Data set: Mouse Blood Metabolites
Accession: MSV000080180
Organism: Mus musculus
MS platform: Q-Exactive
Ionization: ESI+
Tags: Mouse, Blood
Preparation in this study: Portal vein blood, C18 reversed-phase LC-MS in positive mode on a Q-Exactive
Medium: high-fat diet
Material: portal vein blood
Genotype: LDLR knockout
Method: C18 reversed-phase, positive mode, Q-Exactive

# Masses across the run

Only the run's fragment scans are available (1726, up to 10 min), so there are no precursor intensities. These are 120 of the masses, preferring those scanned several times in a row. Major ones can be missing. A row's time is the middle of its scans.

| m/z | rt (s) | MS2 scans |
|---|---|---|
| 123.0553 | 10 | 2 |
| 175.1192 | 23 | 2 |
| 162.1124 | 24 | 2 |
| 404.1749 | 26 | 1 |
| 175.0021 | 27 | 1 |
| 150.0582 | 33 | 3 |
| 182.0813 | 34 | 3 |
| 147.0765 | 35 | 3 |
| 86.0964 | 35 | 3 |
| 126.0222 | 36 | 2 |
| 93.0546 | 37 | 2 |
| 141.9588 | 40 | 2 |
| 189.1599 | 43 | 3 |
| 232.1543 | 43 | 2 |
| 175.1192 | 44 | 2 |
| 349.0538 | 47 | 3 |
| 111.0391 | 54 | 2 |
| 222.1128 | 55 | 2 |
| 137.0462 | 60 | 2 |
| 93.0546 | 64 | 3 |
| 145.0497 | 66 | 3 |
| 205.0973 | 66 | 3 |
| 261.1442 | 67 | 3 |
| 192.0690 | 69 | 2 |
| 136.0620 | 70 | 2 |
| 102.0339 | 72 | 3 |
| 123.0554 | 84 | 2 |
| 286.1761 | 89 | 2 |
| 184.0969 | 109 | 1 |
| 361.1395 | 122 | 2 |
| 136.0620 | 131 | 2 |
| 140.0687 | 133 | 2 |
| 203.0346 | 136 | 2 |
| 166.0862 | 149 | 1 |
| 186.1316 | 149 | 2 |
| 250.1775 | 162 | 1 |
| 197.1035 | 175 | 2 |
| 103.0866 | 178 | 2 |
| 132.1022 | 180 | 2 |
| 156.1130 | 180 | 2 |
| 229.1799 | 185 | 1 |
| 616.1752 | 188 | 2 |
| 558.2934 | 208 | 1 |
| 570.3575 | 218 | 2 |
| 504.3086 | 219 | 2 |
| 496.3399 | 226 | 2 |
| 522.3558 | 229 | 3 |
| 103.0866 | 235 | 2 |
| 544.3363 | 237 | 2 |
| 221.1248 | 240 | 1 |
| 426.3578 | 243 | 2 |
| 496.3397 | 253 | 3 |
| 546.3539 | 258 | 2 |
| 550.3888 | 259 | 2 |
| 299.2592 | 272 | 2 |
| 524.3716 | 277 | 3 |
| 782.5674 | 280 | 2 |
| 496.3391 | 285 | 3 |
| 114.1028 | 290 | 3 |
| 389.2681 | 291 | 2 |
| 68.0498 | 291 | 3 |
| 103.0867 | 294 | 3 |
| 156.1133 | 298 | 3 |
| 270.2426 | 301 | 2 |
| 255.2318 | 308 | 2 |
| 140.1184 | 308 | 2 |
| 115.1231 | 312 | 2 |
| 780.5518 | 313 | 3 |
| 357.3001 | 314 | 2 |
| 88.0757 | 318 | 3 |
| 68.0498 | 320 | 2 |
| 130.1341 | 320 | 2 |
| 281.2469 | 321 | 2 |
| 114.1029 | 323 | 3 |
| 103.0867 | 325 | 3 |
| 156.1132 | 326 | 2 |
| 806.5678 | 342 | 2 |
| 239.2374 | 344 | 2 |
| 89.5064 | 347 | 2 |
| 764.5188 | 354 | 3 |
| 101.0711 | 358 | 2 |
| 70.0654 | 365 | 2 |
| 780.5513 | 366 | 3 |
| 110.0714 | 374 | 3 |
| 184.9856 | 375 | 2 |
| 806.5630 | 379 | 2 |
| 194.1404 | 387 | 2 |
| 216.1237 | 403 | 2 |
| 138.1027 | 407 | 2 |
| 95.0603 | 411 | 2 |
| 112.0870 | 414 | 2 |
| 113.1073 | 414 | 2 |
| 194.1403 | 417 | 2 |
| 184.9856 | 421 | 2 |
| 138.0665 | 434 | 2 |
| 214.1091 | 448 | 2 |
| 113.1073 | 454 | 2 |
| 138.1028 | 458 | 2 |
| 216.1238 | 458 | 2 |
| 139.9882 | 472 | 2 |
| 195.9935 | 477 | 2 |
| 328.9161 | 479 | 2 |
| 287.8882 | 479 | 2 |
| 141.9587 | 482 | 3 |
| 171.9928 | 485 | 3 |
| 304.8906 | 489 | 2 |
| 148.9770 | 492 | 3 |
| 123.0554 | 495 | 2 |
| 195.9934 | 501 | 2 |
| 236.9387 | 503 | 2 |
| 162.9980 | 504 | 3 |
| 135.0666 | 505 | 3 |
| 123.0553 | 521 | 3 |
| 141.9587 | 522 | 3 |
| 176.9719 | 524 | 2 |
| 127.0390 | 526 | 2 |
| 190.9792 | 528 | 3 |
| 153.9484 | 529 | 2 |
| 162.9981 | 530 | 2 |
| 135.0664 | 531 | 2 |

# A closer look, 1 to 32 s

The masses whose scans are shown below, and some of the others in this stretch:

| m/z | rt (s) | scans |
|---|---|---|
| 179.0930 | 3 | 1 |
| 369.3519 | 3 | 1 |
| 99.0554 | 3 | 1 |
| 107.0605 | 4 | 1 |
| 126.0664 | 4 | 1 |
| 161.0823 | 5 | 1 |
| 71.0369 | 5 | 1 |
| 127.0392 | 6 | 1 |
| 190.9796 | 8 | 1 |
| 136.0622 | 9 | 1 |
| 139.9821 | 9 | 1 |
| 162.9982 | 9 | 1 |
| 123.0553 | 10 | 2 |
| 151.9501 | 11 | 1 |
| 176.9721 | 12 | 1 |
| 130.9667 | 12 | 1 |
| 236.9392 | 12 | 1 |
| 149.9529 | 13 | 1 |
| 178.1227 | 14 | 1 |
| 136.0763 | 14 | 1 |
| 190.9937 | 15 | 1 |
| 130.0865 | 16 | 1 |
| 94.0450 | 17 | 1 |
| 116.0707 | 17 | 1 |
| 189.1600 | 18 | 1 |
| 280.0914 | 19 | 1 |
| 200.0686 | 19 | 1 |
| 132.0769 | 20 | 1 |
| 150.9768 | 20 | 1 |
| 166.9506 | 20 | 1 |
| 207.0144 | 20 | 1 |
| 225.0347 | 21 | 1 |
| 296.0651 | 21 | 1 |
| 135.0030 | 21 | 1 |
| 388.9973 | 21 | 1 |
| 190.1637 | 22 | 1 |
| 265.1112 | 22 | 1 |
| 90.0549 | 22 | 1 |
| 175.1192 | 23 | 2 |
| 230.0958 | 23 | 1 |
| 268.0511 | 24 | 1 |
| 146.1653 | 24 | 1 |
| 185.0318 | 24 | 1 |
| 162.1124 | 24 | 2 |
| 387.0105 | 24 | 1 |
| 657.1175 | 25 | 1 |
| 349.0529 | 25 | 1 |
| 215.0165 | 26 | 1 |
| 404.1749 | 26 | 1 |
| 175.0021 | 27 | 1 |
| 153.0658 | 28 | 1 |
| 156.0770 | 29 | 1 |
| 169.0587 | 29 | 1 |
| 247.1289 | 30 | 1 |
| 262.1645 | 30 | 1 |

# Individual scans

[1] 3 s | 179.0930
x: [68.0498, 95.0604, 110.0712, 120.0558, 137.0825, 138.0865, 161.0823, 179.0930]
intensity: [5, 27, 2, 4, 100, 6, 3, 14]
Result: The ion is C8H11N4O+. Estimated probability 1.00.
Peaks:
  68.0498: C4H6N+ loss of C4H5N3O
  95.0604: C5H7N2+ loss of C3H4N2O
  120.0558: C6H6N3+ loss of C2H5NO
  137.0825: C6H9N4+ loss of C2H2O
  179.0930: C8H11N4O+ (precursor)

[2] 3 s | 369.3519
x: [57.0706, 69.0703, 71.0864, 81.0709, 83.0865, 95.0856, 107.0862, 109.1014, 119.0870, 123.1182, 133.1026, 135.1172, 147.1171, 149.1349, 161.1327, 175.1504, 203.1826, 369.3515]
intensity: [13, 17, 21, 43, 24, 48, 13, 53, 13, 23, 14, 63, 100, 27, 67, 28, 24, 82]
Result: The ion is C27H45+. Estimated probability 1.00.
Peaks:
  57.0706: C4H9+
  69.0703: C5H9+
  71.0864: C5H11+
  81.0709: C6H9+
  83.0865: C6H11+
  95.0856: C7H11+
  107.0862: C8H11+
  109.1014: C8H13+
  135.1172: C10H15+
  147.1171: C11H15+
  161.1327: C12H17+
  369.3515: C27H45+ (precursor)

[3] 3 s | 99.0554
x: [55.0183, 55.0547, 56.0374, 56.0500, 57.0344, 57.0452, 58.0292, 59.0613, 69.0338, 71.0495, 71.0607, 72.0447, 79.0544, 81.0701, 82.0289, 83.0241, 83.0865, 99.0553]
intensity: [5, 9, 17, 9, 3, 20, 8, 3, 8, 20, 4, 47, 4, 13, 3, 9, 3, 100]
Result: Likely formula C4H6N2O ([M+H]+, ion C4H7N2O+). Estimated probability 0.89.
Peaks:
  55.0183: C3H3O+ loss of CH4N2
  56.0500: C3H6N+ loss of HNCO
  57.0344: C3H5O+ loss of CH2N2
  57.0452: C2H5N2+ loss of C2H2O
  58.0292: C2H4NO+ loss of C2H3N
  71.0607: C3H7N2+ loss of CO
  72.0447: C3H6NO+ loss of HCN
  82.0289: C4H4NO+ loss of NH3
  83.0241: C3H3N2O+ loss of CH4
  99.0553: C4H7N2O+ (precursor)

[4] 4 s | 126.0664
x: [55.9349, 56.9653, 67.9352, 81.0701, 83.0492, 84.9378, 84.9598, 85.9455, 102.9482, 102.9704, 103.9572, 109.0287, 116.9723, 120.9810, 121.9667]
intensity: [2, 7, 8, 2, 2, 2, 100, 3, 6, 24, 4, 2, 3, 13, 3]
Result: Likely formula C5H7N3O ([M+H]+, ion C5H8N3O+). Some main peaks are unassigned, so the spectrum may be mixed.

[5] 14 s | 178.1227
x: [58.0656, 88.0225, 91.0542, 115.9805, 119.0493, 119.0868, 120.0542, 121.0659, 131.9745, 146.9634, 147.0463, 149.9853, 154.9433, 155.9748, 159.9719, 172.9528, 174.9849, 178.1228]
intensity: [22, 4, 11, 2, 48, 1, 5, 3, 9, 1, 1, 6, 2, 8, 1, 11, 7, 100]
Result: The ion is C11H16NO+. Estimated probability 0.99.
Peaks:
  58.0656: C3H8N+ loss of C8H8O
  91.0542: C7H7+ loss of C4H9NO
  119.0493: C8H7O+ loss of C3H9N
  121.0659: C8H9O+ loss of C3H7N
  178.1228: C11H16NO+ (precursor)

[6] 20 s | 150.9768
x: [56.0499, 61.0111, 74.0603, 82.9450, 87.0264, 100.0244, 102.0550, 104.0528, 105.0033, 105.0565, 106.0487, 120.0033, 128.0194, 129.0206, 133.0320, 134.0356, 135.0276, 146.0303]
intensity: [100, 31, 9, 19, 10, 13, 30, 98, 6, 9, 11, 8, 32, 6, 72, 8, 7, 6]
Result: Unknown.

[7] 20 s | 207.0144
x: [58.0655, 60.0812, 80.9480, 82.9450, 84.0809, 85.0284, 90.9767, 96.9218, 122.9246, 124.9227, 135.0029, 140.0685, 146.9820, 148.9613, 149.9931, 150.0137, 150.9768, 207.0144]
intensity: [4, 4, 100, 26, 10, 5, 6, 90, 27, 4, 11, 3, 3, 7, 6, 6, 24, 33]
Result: No annotation.

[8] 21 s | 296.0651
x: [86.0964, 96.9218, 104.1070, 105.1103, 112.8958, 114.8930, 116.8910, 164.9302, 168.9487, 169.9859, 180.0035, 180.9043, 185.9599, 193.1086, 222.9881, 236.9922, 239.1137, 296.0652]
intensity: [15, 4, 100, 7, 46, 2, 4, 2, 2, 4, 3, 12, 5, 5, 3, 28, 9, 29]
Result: Neutral losses: C3H9N to 236.9922. Small ions: 104.1070 C5H14NO+, 86.0964 C5H12N+.

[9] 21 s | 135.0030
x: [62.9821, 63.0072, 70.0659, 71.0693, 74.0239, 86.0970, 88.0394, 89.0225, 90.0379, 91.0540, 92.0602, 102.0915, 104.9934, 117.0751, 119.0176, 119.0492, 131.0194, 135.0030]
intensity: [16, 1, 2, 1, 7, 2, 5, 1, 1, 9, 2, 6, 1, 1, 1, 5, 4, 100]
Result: Unassigned.

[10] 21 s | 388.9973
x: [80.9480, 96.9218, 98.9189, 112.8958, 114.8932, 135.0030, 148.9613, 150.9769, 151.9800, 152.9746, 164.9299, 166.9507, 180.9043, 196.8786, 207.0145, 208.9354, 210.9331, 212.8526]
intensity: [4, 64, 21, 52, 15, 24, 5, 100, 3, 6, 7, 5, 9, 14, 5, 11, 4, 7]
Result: Likely inorganic or metal-containing ion. Estimated probability 0.80.

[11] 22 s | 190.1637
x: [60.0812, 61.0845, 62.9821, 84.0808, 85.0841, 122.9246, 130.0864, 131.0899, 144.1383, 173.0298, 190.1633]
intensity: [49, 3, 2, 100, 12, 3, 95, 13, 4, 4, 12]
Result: The ion is C9H21N2O2+. What was isolated is the M+1 isotope of that ion. Estimated probability 0.93.

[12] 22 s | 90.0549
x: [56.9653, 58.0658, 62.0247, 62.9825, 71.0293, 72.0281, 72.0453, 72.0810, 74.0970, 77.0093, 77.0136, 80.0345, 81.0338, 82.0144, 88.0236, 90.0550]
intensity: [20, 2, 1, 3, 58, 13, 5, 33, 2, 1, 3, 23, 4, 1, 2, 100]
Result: The ion is C3H8NO2+. Some main peaks are unassigned, so the spectrum may be mixed.

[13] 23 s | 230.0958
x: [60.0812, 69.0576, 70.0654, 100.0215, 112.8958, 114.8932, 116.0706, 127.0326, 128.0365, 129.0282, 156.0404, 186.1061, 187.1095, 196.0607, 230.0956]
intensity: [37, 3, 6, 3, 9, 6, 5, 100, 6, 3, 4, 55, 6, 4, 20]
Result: Neutral formula C9H15N3O2S ([M+H]+); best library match Ergothioneine, SMILES C(=O)([O-])C(Cc1c[nH]c(=S)[nH]1)[N+](C)(C)C. Isomers are not excluded.
Peaks:
  60.0812: C3H10N+ protonated trimethylamine
  127.0326: C5H7N2S+ loss of C4H9NO2
  186.1061: C8H16N3S+ loss of CO2
  230.0956: C9H16N3O2S+ (precursor)

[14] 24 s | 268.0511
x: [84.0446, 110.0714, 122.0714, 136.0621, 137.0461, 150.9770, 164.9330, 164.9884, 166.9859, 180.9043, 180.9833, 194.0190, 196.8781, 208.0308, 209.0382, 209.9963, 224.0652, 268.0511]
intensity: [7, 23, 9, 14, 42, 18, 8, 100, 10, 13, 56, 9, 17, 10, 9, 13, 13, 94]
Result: Elutes with scan 13, and together they fit one molecule, C9H15N3O2S, as [M+H]+ there and [M+K]+ here. [M+K]+ of C9H15N3O2S, probably Ergothioneine, C[N+](C)(C)C(Cc1cnc([S-])[nH]1)C(=O)O. Another ion of the same compound would help confirm this. Estimated probability 0.71.
Peaks:
  84.0446: C4H6NO+ loss of C5H9KN2OS
  110.0714: C5H8N3+ histidine immonium
  122.0714: C6H8N3+ loss of C3H7KO2S
  136.0621: C7H8N2O+•
  137.0461: C7H7NO2+•
  150.9770: C3H2KN3O2+•
  164.9884: C5H6KN2S+ loss of C4H9NO2
  180.9833: C5H6KN2OS+ loss of C4H9NO
  208.0308: C7H11KN3S+ loss of C2H4O2
  268.0511: C9H15KN3O2S+ (precursor)

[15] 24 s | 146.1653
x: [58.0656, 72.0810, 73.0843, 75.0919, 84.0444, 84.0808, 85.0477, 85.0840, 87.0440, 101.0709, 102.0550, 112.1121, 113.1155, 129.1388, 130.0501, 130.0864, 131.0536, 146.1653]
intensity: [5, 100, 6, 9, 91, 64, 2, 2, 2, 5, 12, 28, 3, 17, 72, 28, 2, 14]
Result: C7H19N3, seen as [M+H]+; assigned to spermidine, NCCCCNCCCN. Some main peaks are unassigned, so the spectrum may be mixed.

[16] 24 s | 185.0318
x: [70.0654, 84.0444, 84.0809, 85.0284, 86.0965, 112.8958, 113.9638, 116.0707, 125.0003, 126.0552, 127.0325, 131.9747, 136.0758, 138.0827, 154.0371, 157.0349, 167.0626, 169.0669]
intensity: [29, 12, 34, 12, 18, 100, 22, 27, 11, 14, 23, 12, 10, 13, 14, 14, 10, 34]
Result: The ion is C5H10KN2O3+. Another ion of the same compound would help confirm this. Some main peaks are unassigned, so the spectrum may be mixed.

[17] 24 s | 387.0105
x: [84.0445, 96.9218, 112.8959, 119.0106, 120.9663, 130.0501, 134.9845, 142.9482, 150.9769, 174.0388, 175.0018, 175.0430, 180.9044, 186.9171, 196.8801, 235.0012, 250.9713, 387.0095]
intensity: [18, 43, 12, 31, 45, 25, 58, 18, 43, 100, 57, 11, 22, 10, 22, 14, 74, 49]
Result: Tentatively Inosine-5'-monophosphate, O=c1nc[nH]c2c1ncn2C1OC(COP(=O)(O)O)C(O)C1O (C10H13N4O8P, [M+K]+). Estimated probability 0.64.
Chance of each structure for C10H13N4O8P [M+K]+:
  Inosine-5'-monophosphate, O=c1nc[nH]c2c1ncn2C1OC(COP(=O)(O)O)C(O)C1O: 64%
  something else: 36%
Peaks:
  84.0445: C4H6NO+
  130.0501: C5H8NO3+
  387.0095: C10H13KN4O8P+ (precursor)

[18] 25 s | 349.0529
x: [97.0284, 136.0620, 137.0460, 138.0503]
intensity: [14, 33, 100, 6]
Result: Elutes with scan 17, and together they fit one molecule, C10H13N4O8P, as [M+K]+ there and [M+H]+ here. Tentatively Inosine-5'-monophosphate, O=c1nc[nH]c2c1ncn2C1OC(COP(=O)(O)O)C(O)C1O (C10H13N4O8P, [M+H]+). Estimated probability 0.68.
Chance of each structure for C10H13N4O8P [M+H]+:
  Inosine-5'-monophosphate, O=c1nc[nH]c2c1ncn2C1OC(COP(=O)(O)O)C(O)C1O: 68%
  something else: 32%
Peaks:
  97.0284: C5H5O2+
  137.0460: C5H5N4O+

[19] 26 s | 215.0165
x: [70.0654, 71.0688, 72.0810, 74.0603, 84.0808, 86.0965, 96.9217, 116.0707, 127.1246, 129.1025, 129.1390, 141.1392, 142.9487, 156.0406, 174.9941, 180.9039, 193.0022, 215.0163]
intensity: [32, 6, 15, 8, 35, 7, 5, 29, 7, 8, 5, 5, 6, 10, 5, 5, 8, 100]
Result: Unassigned.

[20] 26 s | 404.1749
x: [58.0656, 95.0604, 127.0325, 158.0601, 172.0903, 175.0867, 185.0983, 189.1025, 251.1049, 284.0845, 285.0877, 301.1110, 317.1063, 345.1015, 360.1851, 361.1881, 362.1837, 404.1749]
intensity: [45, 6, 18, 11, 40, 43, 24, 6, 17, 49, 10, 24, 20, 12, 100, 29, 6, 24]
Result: Neutral losses: CO2 to 360.1851, C3H9N to 345.1015. Small ions: 95.0604 C5H7N2+, 58.0656 C3H8N+.

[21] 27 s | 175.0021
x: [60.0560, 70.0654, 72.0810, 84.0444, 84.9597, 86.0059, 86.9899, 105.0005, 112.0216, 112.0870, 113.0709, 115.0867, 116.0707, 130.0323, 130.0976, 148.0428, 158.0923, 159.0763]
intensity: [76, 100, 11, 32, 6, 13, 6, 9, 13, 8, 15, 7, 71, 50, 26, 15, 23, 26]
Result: No confident match or formula.

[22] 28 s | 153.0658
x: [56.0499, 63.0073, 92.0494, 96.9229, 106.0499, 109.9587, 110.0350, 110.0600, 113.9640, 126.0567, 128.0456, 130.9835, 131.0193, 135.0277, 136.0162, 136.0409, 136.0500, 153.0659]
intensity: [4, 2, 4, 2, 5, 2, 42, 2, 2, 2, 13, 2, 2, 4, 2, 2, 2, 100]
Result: Small ions: 92.0494 C6H6N+, 56.0499 C3H6N+.

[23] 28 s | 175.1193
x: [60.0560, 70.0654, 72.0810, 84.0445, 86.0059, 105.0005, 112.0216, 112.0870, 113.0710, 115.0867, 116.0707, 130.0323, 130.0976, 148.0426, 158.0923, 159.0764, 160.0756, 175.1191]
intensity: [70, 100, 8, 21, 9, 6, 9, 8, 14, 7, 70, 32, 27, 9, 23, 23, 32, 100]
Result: C6H14N4O2, [M+H]+: Arginine or an isomer (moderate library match). N=C(N)NCCCC(N)C(=O)O.
Peaks:
  70.0654: C4H8N+ loss of C2H7N3O2
  72.0810: C4H10N+ loss of C2H5N3O2
  112.0870: C5H10N3+ loss of CH5NO2
  113.0710: C5H9N2O+ loss of CH6N2O
  115.0867: C5H11N2O+ loss of CH4N2O
  116.0707: C5H10NO2+ loss of CH5N3
  130.0976: C5H12N3O+ loss of CH3NO
  158.0923: C6H12N3O2+ loss of NH3
  175.1191: C6H15N4O2+ (precursor)

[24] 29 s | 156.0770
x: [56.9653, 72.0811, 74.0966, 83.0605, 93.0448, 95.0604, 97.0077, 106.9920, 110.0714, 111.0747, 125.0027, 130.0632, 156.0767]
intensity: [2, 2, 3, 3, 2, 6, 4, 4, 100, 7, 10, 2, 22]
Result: [M+H]+ of C6H9N3O2, probably histidine, NC(Cc1c[nH]cn1)C(=O)O. Estimated probability 0.89. Class: Carboxylic acids and derivatives.
Chance of each structure for C6H9N3O2 [M+H]+:
  histidine, NC(Cc1c[nH]cn1)C(=O)O: 89%
  something else: 11%
Peaks:
  95.0604: C5H7N2+ loss of CH3NO2
  110.0714: C5H8N3+ histidine immonium
  156.0767: C6H10N3O2+ (precursor)

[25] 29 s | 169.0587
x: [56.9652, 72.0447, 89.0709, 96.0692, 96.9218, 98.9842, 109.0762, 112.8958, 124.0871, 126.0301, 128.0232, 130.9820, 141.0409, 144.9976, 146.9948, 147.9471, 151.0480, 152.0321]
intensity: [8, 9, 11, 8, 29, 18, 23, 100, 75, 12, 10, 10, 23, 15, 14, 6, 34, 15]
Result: Ion formula probably C5H10N2NaO3+. A better scan would help confirm this. Some main peaks are unassigned, so the spectrum may be mixed.

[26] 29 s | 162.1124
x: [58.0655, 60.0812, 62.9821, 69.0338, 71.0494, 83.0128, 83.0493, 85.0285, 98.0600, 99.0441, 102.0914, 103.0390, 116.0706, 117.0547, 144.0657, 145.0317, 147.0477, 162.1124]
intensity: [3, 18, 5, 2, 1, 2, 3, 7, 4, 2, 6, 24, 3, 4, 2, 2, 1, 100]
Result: The ion is C7H16NO3+. Estimated probability 1.00.
Peaks:
  58.0655: C3H8N+ loss of C4H8O3
  60.0812: C3H10N+ loss of C4H6O3
  69.0338: C4H5O+
  71.0494: C4H7O+ loss of C3H9NO2
  83.0128: C4H3O2+
  83.0493: C5H7O+
  85.0285: C4H5O2+
  98.0600: C5H8NO+
  99.0441: C5H7O2+
  102.0914: C5H12NO+ loss of C2H4O2
  103.0390: C4H7O3+ loss of C3H9N
  116.0706: C5H10NO2+ loss of C2H6O
  117.0547: C5H9O3+ loss of C2H7N
  162.1124: C7H16NO3+ (precursor)

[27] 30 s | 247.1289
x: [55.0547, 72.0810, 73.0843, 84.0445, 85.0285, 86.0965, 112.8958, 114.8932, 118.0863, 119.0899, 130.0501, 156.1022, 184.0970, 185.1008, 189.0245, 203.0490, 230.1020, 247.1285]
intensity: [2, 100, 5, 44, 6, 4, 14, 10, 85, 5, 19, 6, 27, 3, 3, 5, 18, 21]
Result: Tentatively gamma-glutamylvaline, CC(C)C(NC(=O)CCC(N)C(=O)O)C(=O)O (C10H18N2O5, [M+H]+). Estimated probability 0.69.
Chance of each structure for C10H18N2O5 [M+H]+:
  gamma-glutamylvaline, CC(C)C(NC(=O)CCC(N)C(=O)O)C(=O)O: 69%
  2-amino-5-[[(1S)-1-carboxybutyl]amino]-5-oxopentanoic acid, CCCC(NC(=O)CCC(N)C(=O)O)C(=O)O: 4%
  something else: 27%
Peaks:
  72.0810: C4H10N+ loss of C6H9NO5
  84.0445: C4H6NO+ loss of C6H13NO4
  85.0285: C4H5O2+ loss of C6H14N2O3
  118.0863: C5H12NO2+ loss of C5H7NO3
  130.0501: C5H8NO3+ loss of C5H11NO2
  156.1022: C8H14NO2+ loss of C2H5NO3
  184.0970: C9H14NO3+ loss of CH5NO2
  230.1020: C10H16NO5+ loss of NH3
  247.1285: C10H19N2O5+ (precursor)

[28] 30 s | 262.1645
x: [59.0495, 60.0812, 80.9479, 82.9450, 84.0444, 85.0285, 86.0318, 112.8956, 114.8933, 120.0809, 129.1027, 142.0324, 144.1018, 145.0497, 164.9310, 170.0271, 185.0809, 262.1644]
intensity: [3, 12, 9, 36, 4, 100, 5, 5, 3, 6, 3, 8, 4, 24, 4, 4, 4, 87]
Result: [M+H]+ of CAR 5:0;O, C12H23NO5 (rule-based lipid annotation).
Peaks:
  60.0812: C3H10N+
  84.0444: C4H6NO+ loss of C8H18O4
  85.0285: C4H5O2+ loss of C8H19NO3
  120.0809: C8H10N+
  145.0497: C6H9O4+ loss of C6H15NO
  262.1644: C12H24NO5+ (precursor)

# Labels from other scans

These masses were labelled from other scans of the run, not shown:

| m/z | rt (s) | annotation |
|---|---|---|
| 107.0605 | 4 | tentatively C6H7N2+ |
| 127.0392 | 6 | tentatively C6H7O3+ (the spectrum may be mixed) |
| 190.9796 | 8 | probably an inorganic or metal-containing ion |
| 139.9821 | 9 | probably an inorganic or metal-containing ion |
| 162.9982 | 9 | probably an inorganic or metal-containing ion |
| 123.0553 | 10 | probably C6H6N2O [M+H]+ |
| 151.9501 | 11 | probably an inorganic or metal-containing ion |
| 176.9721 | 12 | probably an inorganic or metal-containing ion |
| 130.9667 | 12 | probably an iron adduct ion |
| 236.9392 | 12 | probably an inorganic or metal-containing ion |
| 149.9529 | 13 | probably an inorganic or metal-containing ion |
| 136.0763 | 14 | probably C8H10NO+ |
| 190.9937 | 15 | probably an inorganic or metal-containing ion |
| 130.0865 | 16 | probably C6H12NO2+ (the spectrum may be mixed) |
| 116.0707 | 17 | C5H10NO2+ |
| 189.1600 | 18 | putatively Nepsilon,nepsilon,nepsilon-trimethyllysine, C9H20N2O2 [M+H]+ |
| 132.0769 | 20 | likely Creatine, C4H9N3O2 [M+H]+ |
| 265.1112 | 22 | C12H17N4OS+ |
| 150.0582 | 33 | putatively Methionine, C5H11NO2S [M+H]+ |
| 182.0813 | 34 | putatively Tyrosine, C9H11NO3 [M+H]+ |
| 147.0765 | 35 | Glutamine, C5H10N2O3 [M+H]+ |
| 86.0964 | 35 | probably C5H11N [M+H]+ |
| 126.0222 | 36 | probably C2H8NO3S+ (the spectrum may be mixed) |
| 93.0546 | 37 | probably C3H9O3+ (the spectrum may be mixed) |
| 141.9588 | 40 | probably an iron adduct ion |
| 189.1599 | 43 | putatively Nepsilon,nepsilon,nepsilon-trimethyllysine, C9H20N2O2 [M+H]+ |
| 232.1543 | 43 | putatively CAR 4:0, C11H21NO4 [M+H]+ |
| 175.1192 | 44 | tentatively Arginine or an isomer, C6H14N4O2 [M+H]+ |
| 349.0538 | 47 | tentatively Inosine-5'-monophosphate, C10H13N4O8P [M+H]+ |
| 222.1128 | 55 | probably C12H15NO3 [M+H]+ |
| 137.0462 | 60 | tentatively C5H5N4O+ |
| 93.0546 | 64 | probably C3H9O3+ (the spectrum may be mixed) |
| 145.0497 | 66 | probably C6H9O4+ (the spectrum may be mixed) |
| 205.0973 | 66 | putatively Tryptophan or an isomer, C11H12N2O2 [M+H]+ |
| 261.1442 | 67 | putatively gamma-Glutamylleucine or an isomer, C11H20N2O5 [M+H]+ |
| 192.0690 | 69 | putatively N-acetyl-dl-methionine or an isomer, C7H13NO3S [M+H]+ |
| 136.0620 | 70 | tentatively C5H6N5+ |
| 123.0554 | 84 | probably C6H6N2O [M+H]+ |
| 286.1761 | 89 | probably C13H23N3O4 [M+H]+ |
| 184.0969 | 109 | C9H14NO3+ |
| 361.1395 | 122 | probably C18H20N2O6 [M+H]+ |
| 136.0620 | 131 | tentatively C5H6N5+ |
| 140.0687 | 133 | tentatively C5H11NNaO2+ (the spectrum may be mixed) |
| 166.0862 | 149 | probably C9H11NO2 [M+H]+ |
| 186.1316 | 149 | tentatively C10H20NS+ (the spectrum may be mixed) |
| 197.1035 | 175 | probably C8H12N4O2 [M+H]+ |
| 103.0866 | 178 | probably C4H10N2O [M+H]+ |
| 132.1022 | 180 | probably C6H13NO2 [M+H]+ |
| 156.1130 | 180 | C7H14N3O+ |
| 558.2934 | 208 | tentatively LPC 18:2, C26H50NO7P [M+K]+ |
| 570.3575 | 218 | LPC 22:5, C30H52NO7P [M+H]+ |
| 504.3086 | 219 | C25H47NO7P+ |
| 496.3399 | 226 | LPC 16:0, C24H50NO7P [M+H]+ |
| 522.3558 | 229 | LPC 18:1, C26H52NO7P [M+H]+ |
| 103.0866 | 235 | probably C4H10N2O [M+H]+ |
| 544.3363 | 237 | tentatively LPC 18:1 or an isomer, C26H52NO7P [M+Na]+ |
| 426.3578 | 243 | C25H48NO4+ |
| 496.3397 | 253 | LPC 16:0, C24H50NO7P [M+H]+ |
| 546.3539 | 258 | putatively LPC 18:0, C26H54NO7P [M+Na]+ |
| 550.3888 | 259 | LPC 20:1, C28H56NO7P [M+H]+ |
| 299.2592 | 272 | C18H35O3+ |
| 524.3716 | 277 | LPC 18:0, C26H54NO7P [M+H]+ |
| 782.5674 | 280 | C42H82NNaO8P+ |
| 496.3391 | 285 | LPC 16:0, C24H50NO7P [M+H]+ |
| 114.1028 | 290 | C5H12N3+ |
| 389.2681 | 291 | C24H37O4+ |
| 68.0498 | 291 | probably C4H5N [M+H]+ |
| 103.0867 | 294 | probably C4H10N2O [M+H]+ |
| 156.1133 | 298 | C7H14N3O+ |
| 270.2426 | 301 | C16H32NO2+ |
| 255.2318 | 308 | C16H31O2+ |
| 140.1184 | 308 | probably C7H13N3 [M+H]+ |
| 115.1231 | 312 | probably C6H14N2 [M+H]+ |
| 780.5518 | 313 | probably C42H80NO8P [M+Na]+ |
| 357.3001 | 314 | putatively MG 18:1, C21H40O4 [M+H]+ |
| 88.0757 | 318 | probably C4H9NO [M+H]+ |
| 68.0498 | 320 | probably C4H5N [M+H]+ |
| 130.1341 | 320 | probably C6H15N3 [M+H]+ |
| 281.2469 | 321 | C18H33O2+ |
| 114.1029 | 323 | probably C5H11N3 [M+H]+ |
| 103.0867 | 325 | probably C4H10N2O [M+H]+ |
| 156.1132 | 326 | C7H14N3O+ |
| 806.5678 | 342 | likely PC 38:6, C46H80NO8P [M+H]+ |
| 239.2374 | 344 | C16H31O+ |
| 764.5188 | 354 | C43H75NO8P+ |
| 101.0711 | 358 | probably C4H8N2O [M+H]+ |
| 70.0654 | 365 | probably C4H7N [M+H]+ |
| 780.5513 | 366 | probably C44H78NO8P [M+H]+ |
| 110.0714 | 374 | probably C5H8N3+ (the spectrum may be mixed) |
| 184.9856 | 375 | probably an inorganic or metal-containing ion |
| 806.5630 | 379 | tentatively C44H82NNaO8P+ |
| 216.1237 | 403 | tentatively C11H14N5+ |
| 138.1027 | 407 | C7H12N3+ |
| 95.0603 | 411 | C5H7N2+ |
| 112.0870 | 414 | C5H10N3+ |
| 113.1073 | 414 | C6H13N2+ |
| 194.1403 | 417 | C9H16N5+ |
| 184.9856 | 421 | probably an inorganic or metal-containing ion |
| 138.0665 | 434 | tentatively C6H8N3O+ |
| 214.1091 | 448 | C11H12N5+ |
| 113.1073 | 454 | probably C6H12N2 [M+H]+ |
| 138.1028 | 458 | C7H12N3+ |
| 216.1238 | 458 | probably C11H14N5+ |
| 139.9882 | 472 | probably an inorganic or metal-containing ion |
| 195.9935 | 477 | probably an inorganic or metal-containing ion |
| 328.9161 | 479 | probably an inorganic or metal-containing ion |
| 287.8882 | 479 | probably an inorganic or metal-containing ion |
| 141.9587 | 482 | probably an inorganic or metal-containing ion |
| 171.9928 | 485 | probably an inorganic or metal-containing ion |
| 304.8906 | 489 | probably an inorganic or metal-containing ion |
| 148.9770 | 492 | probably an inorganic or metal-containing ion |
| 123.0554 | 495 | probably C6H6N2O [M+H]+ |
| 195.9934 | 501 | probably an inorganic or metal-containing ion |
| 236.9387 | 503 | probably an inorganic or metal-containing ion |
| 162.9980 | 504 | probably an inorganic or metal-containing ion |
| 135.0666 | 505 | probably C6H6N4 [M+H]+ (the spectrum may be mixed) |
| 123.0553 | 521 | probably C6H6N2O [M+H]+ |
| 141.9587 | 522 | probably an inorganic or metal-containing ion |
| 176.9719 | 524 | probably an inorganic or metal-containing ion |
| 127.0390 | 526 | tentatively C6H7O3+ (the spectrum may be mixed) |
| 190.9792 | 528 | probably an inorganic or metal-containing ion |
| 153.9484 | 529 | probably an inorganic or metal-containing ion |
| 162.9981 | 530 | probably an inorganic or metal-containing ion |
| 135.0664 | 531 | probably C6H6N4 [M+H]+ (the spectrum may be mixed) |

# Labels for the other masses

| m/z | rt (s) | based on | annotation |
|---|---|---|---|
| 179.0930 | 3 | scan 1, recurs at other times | C8H11N4O+ (perhaps background, or a peak's tail) |
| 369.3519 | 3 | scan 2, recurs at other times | C27H45+ (perhaps background, or a peak's tail) |
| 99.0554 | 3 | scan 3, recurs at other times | probably C4H6N2O [M+H]+ (perhaps background, or a peak's tail) |
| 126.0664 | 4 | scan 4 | probably C5H7N3O [M+H]+ (the spectrum may be mixed) |
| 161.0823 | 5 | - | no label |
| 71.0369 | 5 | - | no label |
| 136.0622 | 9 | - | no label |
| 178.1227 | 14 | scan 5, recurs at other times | C11H16NO+ (perhaps background, or a peak's tail) |
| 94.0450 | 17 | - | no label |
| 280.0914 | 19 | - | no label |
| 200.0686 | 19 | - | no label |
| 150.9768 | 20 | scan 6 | no label |
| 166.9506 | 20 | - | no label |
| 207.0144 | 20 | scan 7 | no label |
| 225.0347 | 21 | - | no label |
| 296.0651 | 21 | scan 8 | no label |
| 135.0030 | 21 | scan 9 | no label |
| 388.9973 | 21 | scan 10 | probably an inorganic or metal-containing ion |
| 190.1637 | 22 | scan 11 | perhaps an isotope peak of C9H21N2O2+ |
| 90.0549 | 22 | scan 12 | probably C3H8NO2+ (the spectrum may be mixed) |
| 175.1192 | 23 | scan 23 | tentatively Arginine or an isomer, C6H14N4O2 [M+H]+ |
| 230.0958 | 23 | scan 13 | putatively Ergothioneine, C9H15N3O2S [M+H]+ |
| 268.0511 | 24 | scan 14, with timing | probably [M+K]+ of the molecule that gives 230.0958 (putatively Ergothioneine) |
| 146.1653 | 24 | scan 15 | likely spermidine, C7H19N3 [M+H]+ (the spectrum may be mixed) |
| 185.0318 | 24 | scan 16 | probably C5H10KN2O3+ (the spectrum may be mixed) |
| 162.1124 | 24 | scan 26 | C7H16NO3+ |
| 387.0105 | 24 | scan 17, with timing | probably [M+K]+ of the molecule that gives 349.0529 (tentatively Inosine-5'-monophosphate) |
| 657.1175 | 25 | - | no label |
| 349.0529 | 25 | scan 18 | tentatively Inosine-5'-monophosphate, C10H13N4O8P [M+H]+ |
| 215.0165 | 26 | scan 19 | no label |
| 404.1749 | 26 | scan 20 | no label |
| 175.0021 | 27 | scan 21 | no label |
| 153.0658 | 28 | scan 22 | no label |
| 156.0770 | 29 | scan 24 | likely histidine, C6H9N3O2 [M+H]+ |
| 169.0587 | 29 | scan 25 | tentatively C5H10N2NaO3+ (the spectrum may be mixed) |
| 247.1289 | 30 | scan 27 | tentatively gamma-glutamylvaline, C10H18N2O5 [M+H]+ |
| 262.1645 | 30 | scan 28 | CAR 5:0;O, C12H23NO5 [M+H]+ |
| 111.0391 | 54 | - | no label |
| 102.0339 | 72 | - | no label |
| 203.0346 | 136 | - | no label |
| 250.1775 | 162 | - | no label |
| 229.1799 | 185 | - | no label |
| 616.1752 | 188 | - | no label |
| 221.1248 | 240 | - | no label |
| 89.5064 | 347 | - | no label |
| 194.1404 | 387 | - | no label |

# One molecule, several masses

- At 23 s, 2 masses probably come from one molecule, putatively Ergothioneine (C9H15N3O2S): 230.0958 [M+H]+ and 268.0511 [M+K]+.
- At 25 s, 2 masses probably come from one molecule, tentatively Inosine-5'-monophosphate (C10H13N4O8P): 349.0529 [M+H]+ and 387.0105 [M+K]+.